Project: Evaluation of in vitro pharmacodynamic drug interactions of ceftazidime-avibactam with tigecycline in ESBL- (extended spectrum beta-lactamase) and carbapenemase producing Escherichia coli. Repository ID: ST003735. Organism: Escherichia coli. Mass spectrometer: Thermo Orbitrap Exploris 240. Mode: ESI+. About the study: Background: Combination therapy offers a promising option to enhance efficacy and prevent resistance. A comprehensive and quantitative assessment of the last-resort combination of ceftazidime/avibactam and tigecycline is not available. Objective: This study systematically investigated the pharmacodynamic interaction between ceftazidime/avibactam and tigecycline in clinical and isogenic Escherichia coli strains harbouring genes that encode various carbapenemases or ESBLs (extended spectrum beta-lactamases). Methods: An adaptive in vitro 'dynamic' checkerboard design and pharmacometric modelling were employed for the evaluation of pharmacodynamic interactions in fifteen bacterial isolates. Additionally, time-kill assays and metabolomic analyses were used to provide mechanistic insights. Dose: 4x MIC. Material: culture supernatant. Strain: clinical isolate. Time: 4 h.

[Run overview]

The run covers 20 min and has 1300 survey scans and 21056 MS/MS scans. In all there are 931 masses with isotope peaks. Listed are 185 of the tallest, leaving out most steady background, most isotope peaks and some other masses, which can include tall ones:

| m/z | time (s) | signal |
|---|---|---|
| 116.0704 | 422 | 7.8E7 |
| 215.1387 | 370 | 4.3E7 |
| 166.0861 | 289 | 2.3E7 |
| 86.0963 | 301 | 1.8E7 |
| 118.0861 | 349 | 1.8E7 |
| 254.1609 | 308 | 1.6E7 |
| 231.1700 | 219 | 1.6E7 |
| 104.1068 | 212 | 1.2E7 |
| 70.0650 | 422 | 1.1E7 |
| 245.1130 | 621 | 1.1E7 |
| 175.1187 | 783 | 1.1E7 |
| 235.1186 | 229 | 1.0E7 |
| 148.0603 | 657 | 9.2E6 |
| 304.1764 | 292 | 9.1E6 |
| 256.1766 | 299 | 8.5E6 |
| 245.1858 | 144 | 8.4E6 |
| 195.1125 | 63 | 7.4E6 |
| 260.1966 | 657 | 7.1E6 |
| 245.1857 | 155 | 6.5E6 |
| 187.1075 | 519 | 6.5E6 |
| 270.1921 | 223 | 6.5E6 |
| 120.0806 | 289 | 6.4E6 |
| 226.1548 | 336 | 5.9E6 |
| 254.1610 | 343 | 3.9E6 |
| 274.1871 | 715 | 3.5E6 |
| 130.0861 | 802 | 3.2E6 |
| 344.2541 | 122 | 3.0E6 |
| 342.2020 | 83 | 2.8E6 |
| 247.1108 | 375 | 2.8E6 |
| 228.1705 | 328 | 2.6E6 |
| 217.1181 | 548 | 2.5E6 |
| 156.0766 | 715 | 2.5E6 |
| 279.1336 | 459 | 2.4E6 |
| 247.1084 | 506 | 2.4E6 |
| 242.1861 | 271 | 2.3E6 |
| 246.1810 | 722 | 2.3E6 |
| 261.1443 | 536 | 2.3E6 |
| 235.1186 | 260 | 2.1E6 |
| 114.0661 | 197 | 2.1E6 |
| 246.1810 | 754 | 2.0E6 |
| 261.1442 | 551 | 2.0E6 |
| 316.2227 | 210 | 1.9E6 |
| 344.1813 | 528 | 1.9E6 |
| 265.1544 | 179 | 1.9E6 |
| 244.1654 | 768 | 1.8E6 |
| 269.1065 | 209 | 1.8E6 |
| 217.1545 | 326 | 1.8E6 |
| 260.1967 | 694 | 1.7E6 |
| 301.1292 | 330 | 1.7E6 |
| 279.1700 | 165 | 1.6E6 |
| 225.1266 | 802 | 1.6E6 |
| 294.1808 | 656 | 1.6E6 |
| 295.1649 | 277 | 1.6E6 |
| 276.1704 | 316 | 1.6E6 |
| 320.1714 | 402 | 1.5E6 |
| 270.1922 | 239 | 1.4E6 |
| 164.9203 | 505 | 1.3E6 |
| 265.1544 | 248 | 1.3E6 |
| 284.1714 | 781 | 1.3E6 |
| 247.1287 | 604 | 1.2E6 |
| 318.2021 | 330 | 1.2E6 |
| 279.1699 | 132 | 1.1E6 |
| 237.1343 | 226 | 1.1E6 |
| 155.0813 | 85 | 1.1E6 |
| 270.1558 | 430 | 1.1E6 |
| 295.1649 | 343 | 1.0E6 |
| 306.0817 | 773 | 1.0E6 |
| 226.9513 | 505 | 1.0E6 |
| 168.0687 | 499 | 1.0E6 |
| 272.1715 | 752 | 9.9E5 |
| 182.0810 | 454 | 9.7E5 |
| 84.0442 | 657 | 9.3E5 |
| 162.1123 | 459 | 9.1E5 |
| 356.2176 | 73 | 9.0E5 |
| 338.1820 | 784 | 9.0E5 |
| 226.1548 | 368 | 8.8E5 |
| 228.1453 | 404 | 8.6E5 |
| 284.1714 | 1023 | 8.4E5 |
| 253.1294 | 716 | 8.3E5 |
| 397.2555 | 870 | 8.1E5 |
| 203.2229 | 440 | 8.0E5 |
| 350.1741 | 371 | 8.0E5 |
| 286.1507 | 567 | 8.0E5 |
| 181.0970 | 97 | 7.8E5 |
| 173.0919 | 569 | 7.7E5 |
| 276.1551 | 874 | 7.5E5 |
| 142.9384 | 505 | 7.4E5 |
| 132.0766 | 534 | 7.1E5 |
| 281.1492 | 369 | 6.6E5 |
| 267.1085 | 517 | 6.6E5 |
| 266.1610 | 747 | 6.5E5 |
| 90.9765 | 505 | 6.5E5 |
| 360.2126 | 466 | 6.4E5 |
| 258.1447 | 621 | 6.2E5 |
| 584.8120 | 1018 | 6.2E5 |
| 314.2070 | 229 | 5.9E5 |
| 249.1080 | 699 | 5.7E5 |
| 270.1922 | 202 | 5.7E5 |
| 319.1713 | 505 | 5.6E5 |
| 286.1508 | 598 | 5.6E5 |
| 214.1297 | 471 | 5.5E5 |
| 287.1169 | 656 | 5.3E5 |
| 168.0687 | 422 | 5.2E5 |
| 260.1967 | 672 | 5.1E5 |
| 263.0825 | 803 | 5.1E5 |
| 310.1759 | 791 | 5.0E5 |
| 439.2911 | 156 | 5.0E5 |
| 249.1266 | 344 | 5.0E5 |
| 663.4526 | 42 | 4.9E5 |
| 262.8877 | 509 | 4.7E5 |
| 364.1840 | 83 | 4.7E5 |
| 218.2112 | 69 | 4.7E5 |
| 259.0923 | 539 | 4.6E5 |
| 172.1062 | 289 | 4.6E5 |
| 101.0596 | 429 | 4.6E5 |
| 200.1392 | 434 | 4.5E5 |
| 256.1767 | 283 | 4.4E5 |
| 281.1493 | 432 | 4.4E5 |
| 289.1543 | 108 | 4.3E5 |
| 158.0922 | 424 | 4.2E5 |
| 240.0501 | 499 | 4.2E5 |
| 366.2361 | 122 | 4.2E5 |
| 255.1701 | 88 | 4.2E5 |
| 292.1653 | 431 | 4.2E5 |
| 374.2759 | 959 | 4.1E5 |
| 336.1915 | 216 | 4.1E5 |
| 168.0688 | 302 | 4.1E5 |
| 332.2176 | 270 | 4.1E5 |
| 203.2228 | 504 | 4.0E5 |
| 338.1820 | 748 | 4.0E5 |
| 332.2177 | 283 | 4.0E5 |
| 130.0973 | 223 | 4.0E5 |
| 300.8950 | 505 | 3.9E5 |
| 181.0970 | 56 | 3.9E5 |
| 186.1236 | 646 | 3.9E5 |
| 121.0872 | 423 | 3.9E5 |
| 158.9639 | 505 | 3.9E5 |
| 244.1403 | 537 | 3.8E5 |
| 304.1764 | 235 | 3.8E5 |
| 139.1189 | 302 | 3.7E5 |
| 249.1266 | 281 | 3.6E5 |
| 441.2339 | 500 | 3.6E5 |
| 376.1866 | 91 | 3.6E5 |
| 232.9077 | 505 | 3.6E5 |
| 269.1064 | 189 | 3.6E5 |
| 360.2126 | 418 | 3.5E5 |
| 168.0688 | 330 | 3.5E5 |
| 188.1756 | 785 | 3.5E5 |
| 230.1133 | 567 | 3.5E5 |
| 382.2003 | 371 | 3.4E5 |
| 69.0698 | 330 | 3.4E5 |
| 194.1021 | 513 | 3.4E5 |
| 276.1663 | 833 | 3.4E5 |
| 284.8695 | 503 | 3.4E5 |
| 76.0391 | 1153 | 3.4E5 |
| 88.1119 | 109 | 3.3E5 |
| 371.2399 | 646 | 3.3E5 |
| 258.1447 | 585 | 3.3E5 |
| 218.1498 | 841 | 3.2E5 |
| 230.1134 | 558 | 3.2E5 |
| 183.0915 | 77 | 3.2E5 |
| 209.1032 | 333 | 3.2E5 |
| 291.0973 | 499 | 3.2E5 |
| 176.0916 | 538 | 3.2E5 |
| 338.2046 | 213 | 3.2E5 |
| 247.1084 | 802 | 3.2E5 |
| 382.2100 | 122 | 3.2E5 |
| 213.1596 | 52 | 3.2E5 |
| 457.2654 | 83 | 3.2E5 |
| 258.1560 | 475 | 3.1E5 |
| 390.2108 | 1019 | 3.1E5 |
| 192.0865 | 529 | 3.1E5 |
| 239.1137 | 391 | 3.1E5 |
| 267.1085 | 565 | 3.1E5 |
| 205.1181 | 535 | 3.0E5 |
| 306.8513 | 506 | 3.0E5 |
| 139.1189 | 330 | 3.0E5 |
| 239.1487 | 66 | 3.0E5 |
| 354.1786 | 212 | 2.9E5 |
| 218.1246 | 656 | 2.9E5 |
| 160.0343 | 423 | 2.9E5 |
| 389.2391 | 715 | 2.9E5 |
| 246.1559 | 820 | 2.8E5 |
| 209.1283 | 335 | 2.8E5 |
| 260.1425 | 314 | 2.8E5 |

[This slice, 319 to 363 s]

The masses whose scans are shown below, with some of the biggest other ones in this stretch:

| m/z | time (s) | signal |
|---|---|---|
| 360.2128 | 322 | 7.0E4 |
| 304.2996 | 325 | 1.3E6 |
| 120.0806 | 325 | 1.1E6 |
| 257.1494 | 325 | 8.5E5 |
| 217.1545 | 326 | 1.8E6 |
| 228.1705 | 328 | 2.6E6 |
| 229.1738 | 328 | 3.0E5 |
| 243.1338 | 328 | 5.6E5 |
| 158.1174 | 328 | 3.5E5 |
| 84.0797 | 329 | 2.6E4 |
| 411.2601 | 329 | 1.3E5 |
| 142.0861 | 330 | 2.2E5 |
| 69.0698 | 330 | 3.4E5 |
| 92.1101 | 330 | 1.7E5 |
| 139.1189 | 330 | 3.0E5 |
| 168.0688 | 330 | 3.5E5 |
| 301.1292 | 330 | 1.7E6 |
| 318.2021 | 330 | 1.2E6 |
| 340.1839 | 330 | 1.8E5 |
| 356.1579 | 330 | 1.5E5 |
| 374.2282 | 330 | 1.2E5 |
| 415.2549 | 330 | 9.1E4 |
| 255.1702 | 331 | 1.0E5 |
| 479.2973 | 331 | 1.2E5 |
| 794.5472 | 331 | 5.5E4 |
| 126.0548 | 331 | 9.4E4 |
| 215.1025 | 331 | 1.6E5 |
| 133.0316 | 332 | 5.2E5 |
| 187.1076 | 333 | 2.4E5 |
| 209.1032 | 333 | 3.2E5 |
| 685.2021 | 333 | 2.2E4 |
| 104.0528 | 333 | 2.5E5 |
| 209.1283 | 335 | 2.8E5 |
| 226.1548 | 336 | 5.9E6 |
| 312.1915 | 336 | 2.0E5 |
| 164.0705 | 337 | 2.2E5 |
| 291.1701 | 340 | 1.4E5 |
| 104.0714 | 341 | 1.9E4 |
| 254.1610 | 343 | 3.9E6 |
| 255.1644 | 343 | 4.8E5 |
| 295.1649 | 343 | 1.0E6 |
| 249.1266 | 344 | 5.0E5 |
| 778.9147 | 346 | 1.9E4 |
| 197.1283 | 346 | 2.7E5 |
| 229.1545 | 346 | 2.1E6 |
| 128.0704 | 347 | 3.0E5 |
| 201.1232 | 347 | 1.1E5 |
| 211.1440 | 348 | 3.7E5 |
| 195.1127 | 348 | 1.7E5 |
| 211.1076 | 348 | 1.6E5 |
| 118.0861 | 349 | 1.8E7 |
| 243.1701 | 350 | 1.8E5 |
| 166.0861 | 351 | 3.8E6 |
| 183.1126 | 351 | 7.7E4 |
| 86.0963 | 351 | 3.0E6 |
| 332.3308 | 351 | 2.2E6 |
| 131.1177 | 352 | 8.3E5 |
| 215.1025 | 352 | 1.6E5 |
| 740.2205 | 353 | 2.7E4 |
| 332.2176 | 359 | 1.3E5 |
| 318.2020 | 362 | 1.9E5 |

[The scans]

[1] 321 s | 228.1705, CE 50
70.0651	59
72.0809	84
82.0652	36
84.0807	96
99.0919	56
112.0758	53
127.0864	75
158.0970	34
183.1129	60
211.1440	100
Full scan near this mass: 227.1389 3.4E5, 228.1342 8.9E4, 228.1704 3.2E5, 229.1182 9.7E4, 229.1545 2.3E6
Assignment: Ion formula C11H22N3O2+; adduct and structure open.

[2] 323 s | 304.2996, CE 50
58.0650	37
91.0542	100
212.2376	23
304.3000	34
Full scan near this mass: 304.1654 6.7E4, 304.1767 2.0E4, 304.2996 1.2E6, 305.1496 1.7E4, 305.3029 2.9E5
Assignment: Benzododecinium, CCCCCCCCCCCC[N+](C)(C)Cc1ccccc1 or a close isomer (C21H38N, [M]+).

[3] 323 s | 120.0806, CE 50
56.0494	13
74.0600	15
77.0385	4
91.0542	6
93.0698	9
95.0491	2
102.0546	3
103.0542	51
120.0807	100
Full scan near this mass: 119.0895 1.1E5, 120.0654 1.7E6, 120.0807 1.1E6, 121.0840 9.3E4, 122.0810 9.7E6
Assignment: Ion formula C8H10N+; adduct and structure open. May be an in-source fragment.

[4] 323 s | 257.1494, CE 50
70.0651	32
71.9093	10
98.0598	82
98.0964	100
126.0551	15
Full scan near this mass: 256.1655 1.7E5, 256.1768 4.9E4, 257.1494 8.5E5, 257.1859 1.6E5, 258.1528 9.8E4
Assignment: C12H21N2O4+; most likely C12H20N2O4 as [M+H]+. No structure assigned. Class: Carboxylic acids and derivatives.

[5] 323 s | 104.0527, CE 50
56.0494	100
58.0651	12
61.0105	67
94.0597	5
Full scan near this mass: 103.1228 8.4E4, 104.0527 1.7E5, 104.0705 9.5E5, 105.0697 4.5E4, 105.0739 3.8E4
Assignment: C4H10NS+; most likely C4H9NS as [M+H]+. No structure assigned.
Chance of each structure for C4H9NS [M+H]+: 0.17 CSCCC=N (in silico); 0.10 1-(methylsulfanylmethyl)aziridine, CSCN1CC1; 0.05 N-(methylsulfanylmethyl)ethenamine, C=CNCSC; 0.68 something else

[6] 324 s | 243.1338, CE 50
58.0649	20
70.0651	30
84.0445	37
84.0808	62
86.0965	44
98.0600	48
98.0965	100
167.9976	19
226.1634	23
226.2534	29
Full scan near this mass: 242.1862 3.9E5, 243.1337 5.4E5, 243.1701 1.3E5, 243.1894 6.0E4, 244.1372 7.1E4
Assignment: Ion formula C11H19N2O4+; adduct and structure open.

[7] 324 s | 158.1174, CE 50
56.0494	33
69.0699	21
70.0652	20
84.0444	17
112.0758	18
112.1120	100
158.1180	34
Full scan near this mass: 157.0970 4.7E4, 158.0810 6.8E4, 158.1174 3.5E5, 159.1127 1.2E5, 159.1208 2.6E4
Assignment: C8H16NO2+; most likely C8H15NO2 as [M+H]+. No structure assigned. Class: Carboxylic acids and derivatives.
Chance of each structure for C8H15NO2 [M+H]+: 0.15 2-(ethenylamino)-4-methylpentanoic acid, C=CNC(CC(C)C)C(=O)O; 0.09 2-methyl-4-(2-methylpropyl)-1,3-oxazolidin-5-one, CC(C)CC1NC(C)OC1=O; 0.06 2-(pentylideneamino)propanoic acid, CCCCC=NC(C)C(=O)O; 0.05 C=CNC(C(=O)O)C(C)CC (in silico); 0.65 something else

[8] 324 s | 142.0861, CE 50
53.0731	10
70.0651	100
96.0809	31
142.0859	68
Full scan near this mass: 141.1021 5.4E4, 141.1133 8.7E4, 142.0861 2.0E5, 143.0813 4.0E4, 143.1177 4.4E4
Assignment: Ion formula C7H12NO2+; adduct and structure open.

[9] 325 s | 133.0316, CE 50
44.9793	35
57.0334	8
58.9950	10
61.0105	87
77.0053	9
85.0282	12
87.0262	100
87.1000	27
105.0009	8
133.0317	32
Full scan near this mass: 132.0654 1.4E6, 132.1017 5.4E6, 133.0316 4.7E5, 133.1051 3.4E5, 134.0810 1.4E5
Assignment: Ion formula C5H9O2S+; adduct and structure open.

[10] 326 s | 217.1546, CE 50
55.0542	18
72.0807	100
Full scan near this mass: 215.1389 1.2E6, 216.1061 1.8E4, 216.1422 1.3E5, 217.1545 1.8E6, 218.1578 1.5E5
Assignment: C10H21N2O3+; most likely C10H20N2O3 as [M+H]+. No structure assigned.
Chance of each structure for C10H20N2O3 [M+H]+: 0.30 Valylvaline, CC(C)C(N)C(=O)NC(C(=O)O)C(C)C; 0.70 something else

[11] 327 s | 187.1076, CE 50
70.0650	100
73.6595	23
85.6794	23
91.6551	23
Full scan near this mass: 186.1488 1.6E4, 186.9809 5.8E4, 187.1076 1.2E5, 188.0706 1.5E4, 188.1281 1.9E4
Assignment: Tentatively Alanyl-proline, CC(N)C(=O)N1CCCC1C(=O)O or a related isomer (C8H14N2O3, [M+H]+). A better scan would help confirm this.

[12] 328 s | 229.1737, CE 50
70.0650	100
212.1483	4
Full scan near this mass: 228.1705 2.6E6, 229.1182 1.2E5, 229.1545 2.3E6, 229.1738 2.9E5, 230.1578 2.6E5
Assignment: Ion formula C11H22N3O2+; adduct and structure open. The selected precursor is its M+1 isotope peak. The spectrum may be mixed.

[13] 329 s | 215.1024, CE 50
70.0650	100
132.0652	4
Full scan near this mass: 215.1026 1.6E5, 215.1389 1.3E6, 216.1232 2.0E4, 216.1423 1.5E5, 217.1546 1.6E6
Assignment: C9H15N2O4+; most likely C9H14N2O4 as [M+H]+. No structure assigned. The spectrum may be mixed.

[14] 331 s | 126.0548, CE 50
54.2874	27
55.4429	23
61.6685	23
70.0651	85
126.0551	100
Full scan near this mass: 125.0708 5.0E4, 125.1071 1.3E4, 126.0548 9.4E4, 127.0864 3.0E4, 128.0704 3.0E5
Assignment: Ion formula C6H8NO2+; adduct and structure open. A better scan would help confirm this.

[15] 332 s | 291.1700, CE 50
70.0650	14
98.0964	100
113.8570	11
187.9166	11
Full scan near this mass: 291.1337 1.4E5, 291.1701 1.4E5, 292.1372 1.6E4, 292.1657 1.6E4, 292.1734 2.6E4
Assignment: C16H23N2O3+; most likely C16H22N2O3 as [M+H]+. No structure assigned.
Chance of each structure for C16H22N2O3 [M+H]+: 0.49 ethyl piperidinoacetylaminobenzoate, CCOC(=O)c1ccc(NC(=O)CN2CCCCC2)cc1; 0.51 something else

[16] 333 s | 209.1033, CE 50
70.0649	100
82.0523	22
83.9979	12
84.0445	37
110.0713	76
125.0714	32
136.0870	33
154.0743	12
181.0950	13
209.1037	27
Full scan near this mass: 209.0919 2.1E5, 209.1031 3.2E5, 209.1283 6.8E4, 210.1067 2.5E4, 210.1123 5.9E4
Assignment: Ion formula C9H13N4O2+; adduct and structure open. Class: Carboxylic acids and derivatives.

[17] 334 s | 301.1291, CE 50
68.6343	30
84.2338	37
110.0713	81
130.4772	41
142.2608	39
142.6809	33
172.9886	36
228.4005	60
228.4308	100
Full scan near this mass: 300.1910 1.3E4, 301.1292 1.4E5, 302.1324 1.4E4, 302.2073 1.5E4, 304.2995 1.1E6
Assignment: Tentative composition C15H17N4O3+. A better scan would help confirm this. Some main peaks are unassigned, so the spectrum may be mixed.

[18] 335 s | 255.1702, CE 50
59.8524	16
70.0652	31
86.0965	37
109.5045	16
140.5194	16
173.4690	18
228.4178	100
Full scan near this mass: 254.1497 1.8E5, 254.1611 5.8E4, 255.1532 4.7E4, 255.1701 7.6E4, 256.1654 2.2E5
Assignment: Tentative composition C13H23N2O3+. Some main peaks are unassigned, so the spectrum may be mixed.

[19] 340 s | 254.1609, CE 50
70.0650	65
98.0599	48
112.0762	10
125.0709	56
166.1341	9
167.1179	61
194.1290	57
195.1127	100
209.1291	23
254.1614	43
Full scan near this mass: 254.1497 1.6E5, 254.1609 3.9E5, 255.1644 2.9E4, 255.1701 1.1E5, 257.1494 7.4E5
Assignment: Tentatively Verpacamide A, NC(N)=NCCCC1NC(=O)C2CCCN2C1=O or a related isomer (C11H19N5O2, [M+H]+). Class: Carboxylic acids and derivatives.

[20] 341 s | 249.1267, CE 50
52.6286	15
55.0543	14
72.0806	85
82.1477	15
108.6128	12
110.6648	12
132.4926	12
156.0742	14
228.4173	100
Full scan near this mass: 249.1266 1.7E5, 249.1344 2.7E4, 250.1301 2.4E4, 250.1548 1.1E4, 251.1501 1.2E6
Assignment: Ion formula C10H21N2O3S+; adduct and structure open. A better scan would help confirm this. Some main peaks are unassigned, so the spectrum may be mixed.

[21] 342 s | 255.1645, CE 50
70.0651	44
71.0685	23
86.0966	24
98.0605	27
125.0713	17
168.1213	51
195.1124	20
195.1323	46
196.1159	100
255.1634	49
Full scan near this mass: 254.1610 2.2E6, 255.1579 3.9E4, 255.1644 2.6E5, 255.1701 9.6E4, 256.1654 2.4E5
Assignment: Ion formula C11H20N5O2+; adduct and structure open. The selected precursor is its M+1 isotope peak.

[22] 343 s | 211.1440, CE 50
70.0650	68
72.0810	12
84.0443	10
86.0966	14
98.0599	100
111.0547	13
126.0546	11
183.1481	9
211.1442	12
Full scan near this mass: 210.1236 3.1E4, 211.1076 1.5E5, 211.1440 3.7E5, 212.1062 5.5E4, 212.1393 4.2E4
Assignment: Ion formula C11H19N2O2+; adduct and structure open.

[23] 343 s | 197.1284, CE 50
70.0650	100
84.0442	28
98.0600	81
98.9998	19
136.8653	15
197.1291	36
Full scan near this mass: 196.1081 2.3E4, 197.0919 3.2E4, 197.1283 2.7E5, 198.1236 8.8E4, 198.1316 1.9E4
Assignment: Ion formula C10H17N2O2+; adduct and structure open.

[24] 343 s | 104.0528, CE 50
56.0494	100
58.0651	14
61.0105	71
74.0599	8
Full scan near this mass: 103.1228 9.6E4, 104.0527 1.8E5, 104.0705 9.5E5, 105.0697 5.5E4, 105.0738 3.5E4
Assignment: C4H10NS+; most likely C4H9NS as [M+H]+. No structure assigned.
Chance of each structure for C4H9NS [M+H]+: 0.17 CSCCC=N (in silico); 0.10 1-(methylsulfanylmethyl)aziridine, CSCN1CC1; 0.05 N-(methylsulfanylmethyl)ethenamine, C=CNCSC; 0.68 something else

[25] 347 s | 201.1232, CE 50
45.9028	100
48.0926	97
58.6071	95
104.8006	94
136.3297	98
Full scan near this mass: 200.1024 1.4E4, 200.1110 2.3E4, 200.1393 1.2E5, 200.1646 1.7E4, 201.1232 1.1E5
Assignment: Ion formula C9H17N2O3+; adduct and structure open. A better scan would help confirm this. Some main peaks are unassigned, so the spectrum may be mixed.

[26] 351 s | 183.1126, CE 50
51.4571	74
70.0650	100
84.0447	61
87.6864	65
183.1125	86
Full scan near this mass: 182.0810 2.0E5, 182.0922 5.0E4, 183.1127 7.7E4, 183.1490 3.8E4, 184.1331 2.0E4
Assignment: Ion formula C9H15N2O2+; adduct and structure open. This ion alone may not settle the call.

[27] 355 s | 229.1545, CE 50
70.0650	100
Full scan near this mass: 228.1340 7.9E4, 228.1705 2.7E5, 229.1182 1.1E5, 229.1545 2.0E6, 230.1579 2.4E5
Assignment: Ion formula C11H21N2O3+; adduct and structure open.

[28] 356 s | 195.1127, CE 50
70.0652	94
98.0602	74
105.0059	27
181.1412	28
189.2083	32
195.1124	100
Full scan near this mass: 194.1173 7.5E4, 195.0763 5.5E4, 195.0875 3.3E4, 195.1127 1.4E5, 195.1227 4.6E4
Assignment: Ion formula C10H15N2O2+; adduct and structure open.

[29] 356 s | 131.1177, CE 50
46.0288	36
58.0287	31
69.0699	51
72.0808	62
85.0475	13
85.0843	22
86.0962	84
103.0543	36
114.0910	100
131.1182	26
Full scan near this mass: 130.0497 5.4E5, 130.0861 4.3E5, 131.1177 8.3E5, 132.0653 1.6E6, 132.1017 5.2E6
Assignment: Level 3: related to the [M+H]+ ion of C3 1 N-Acyl Cadaverine, C=CC(=O)NCCCCCN, with -C2H2 (-26.0157 Da). That gives C6H14N2O ([M+H]+). The link is tentative.

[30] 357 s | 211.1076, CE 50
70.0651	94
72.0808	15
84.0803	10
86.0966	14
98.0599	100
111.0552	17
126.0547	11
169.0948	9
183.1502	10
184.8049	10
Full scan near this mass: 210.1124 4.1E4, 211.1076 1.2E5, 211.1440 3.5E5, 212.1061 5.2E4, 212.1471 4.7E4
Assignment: Ion formula C10H15N2O3+; adduct and structure open.
Chance of each structure for C10H14N2O3 [M+H]+: 0.10 Cyclic-Pro-hyp, O=C1C2CC(O)CN2C(=O)C2CCCN12; 0.90 something else

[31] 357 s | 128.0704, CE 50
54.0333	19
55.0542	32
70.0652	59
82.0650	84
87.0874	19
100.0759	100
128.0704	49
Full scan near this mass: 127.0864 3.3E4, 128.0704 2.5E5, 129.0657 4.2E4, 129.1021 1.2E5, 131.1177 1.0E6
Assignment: Ion formula C6H10NO2+; adduct and structure open.
Chance of each structure for C6H9NO2 [M+H]+: 0.21 5,6,7,7a-tetrahydro-3H-pyrrolo[1,2-c][1,3]oxazol-1-one, O=C1OCN2CCCC12; 0.79 something else

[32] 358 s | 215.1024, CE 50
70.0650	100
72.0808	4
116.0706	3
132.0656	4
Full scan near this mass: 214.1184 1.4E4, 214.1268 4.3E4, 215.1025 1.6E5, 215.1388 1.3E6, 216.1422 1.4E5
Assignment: C9H15N2O4+; most likely C9H14N2O4 as [M+H]+. No structure assigned.

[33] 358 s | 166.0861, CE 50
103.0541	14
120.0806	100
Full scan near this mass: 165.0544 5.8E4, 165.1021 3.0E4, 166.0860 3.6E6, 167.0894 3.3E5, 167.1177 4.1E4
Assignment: Putatively Phenylalanine (C9H11NO2, [M+H]+): c1cccc(CC(N)C(=O)O)c1

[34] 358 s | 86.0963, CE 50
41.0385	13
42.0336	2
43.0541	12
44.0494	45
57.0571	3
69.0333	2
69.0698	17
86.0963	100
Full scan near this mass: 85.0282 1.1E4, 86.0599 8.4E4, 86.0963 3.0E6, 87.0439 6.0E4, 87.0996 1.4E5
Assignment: Ion formula C5H12N+; adduct and structure open. May be an in-source fragment.

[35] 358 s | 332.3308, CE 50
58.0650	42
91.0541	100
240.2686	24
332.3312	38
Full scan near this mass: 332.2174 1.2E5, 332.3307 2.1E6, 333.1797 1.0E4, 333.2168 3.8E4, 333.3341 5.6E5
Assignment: Ion formula C23H42N+; adduct and structure open.

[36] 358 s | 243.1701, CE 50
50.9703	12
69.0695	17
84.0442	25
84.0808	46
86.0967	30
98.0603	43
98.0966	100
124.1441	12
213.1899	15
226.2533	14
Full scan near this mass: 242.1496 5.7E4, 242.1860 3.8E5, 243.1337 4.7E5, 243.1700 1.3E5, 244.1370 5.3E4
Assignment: Ion formula C12H23N2O3+; adduct and structure open.

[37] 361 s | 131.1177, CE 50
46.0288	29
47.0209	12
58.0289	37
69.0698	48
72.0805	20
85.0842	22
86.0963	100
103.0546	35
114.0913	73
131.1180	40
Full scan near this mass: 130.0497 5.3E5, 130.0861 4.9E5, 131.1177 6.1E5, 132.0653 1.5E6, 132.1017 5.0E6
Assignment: C6H15N2O+; most likely C6H14N2O as [M+H]+. No structure assigned.
Chance of each structure for C6H14N2O [M+H]+: 0.45 N-(5-aminopentyl)formamide, NCCCCCNC=O; 0.55 something else

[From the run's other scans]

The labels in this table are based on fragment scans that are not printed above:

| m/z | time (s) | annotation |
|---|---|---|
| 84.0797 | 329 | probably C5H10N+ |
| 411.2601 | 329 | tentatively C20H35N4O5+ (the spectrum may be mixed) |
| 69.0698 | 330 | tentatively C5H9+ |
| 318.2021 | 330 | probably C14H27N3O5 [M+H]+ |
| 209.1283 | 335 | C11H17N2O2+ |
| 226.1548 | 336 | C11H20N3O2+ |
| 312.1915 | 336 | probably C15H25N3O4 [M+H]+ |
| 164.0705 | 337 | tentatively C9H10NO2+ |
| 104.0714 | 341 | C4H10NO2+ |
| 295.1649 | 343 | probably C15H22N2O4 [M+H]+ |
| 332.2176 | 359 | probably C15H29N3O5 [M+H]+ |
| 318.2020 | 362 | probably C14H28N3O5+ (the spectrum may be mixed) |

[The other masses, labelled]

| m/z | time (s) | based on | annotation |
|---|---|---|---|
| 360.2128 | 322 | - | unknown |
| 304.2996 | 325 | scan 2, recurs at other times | Benzododecinium or an isomer, C21H38N [M]+, usually a lab contaminant (perhaps background, or a peak's tail) |
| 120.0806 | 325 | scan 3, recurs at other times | C8H10N+ (perhaps background, or a peak's tail) |
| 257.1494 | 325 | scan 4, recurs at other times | probably C12H20N2O4 [M+H]+ (perhaps background, or a peak's tail) |
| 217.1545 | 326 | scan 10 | probably C10H20N2O3 [M+H]+ |
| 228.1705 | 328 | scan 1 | C11H22N3O2+ |
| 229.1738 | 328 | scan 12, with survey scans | probably an isotope peak of 228.1705 |
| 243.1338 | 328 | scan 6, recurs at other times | C11H19N2O4+ (perhaps background, or a peak's tail) |
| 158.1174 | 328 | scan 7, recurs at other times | probably C8H15NO2 [M+H]+ (perhaps background, or a peak's tail) |
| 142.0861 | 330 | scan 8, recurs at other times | C7H12NO2+ (perhaps background, or a peak's tail) |
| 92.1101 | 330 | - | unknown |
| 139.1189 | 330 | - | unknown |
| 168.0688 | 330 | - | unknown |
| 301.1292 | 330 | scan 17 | tentatively C15H17N4O3+ (the spectrum may be mixed) |
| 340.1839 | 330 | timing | probably [M+Na]+ of the molecule that gives 318.2021 (C14H27N3O5) |
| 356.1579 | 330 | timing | probably [M+K]+ of the molecule that gives 318.2021 (C14H27N3O5) |
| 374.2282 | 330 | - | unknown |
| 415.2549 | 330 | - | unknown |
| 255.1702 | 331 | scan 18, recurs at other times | tentatively C13H23N2O3+ (the spectrum may be mixed) (perhaps background, or a peak's tail) |
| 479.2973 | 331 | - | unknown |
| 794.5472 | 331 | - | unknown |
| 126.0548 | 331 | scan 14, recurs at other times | probably C6H8NO2+ (perhaps background, or a peak's tail) |
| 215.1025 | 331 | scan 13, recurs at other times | probably C9H14N2O4 [M+H]+ (the spectrum may be mixed) (perhaps background, or a peak's tail) |
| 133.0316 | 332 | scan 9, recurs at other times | C5H9O2S+ (perhaps background, or a peak's tail) |
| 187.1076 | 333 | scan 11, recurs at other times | tentatively Alanyl-proline or an isomer, C8H14N2O3 [M+H]+ (perhaps background, or a peak's tail) |
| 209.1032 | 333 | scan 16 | C9H13N4O2+ |
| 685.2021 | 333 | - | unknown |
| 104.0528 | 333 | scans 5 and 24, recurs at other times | probably C4H9NS [M+H]+ (perhaps background, or a peak's tail) |
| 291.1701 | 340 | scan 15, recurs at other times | probably C16H22N2O3 [M+H]+ (perhaps background, or a peak's tail) |
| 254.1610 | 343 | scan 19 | tentatively Verpacamide A or an isomer, C11H19N5O2 [M+H]+ |
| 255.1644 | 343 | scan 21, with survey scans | probably an isotope peak of 254.1610 |
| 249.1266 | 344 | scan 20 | probably C10H21N2O3S+ (the spectrum may be mixed) |
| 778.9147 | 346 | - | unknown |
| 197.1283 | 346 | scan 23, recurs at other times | C10H17N2O2+ (perhaps background, or a peak's tail) |
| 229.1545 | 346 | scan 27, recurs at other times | C11H21N2O3+ (perhaps background, or a peak's tail) |
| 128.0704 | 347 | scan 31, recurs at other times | C6H10NO2+ (perhaps background, or a peak's tail) |
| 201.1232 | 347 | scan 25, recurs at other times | probably C9H17N2O3+ (the spectrum may be mixed) (perhaps background, or a peak's tail) |
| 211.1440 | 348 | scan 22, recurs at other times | C11H19N2O2+ (perhaps background, or a peak's tail) |
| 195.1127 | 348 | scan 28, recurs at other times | C10H15N2O2+ (perhaps background, or a peak's tail) |
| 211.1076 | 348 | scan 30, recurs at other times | C10H15N2O3+ (perhaps background, or a peak's tail) |
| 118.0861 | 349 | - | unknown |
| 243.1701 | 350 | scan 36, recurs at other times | C12H23N2O3+ (perhaps background, or a peak's tail) |
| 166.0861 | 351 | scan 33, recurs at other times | putatively Phenylalanine, C9H11NO2 [M+H]+ (perhaps background, or a peak's tail) |
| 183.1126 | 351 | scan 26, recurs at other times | probably C9H15N2O2+ (perhaps background, or a peak's tail) |
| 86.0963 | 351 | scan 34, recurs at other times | C5H12N+ (perhaps background, or a peak's tail) |
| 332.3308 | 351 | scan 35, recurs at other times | C23H42N+ (perhaps background, or a peak's tail) |
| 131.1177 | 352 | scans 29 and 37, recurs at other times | probably C6H14N2O [M+H]+ (perhaps background, or a peak's tail) |
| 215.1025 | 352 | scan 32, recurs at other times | probably C9H14N2O4 [M+H]+ (perhaps background, or a peak's tail) |
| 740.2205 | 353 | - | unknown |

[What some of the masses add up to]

- At 330 s, 3 masses probably come from one molecule, C14H27N3O5: 318.2021 [M+H]+, 340.1839 [M+Na]+ and 356.1579 [M+K]+.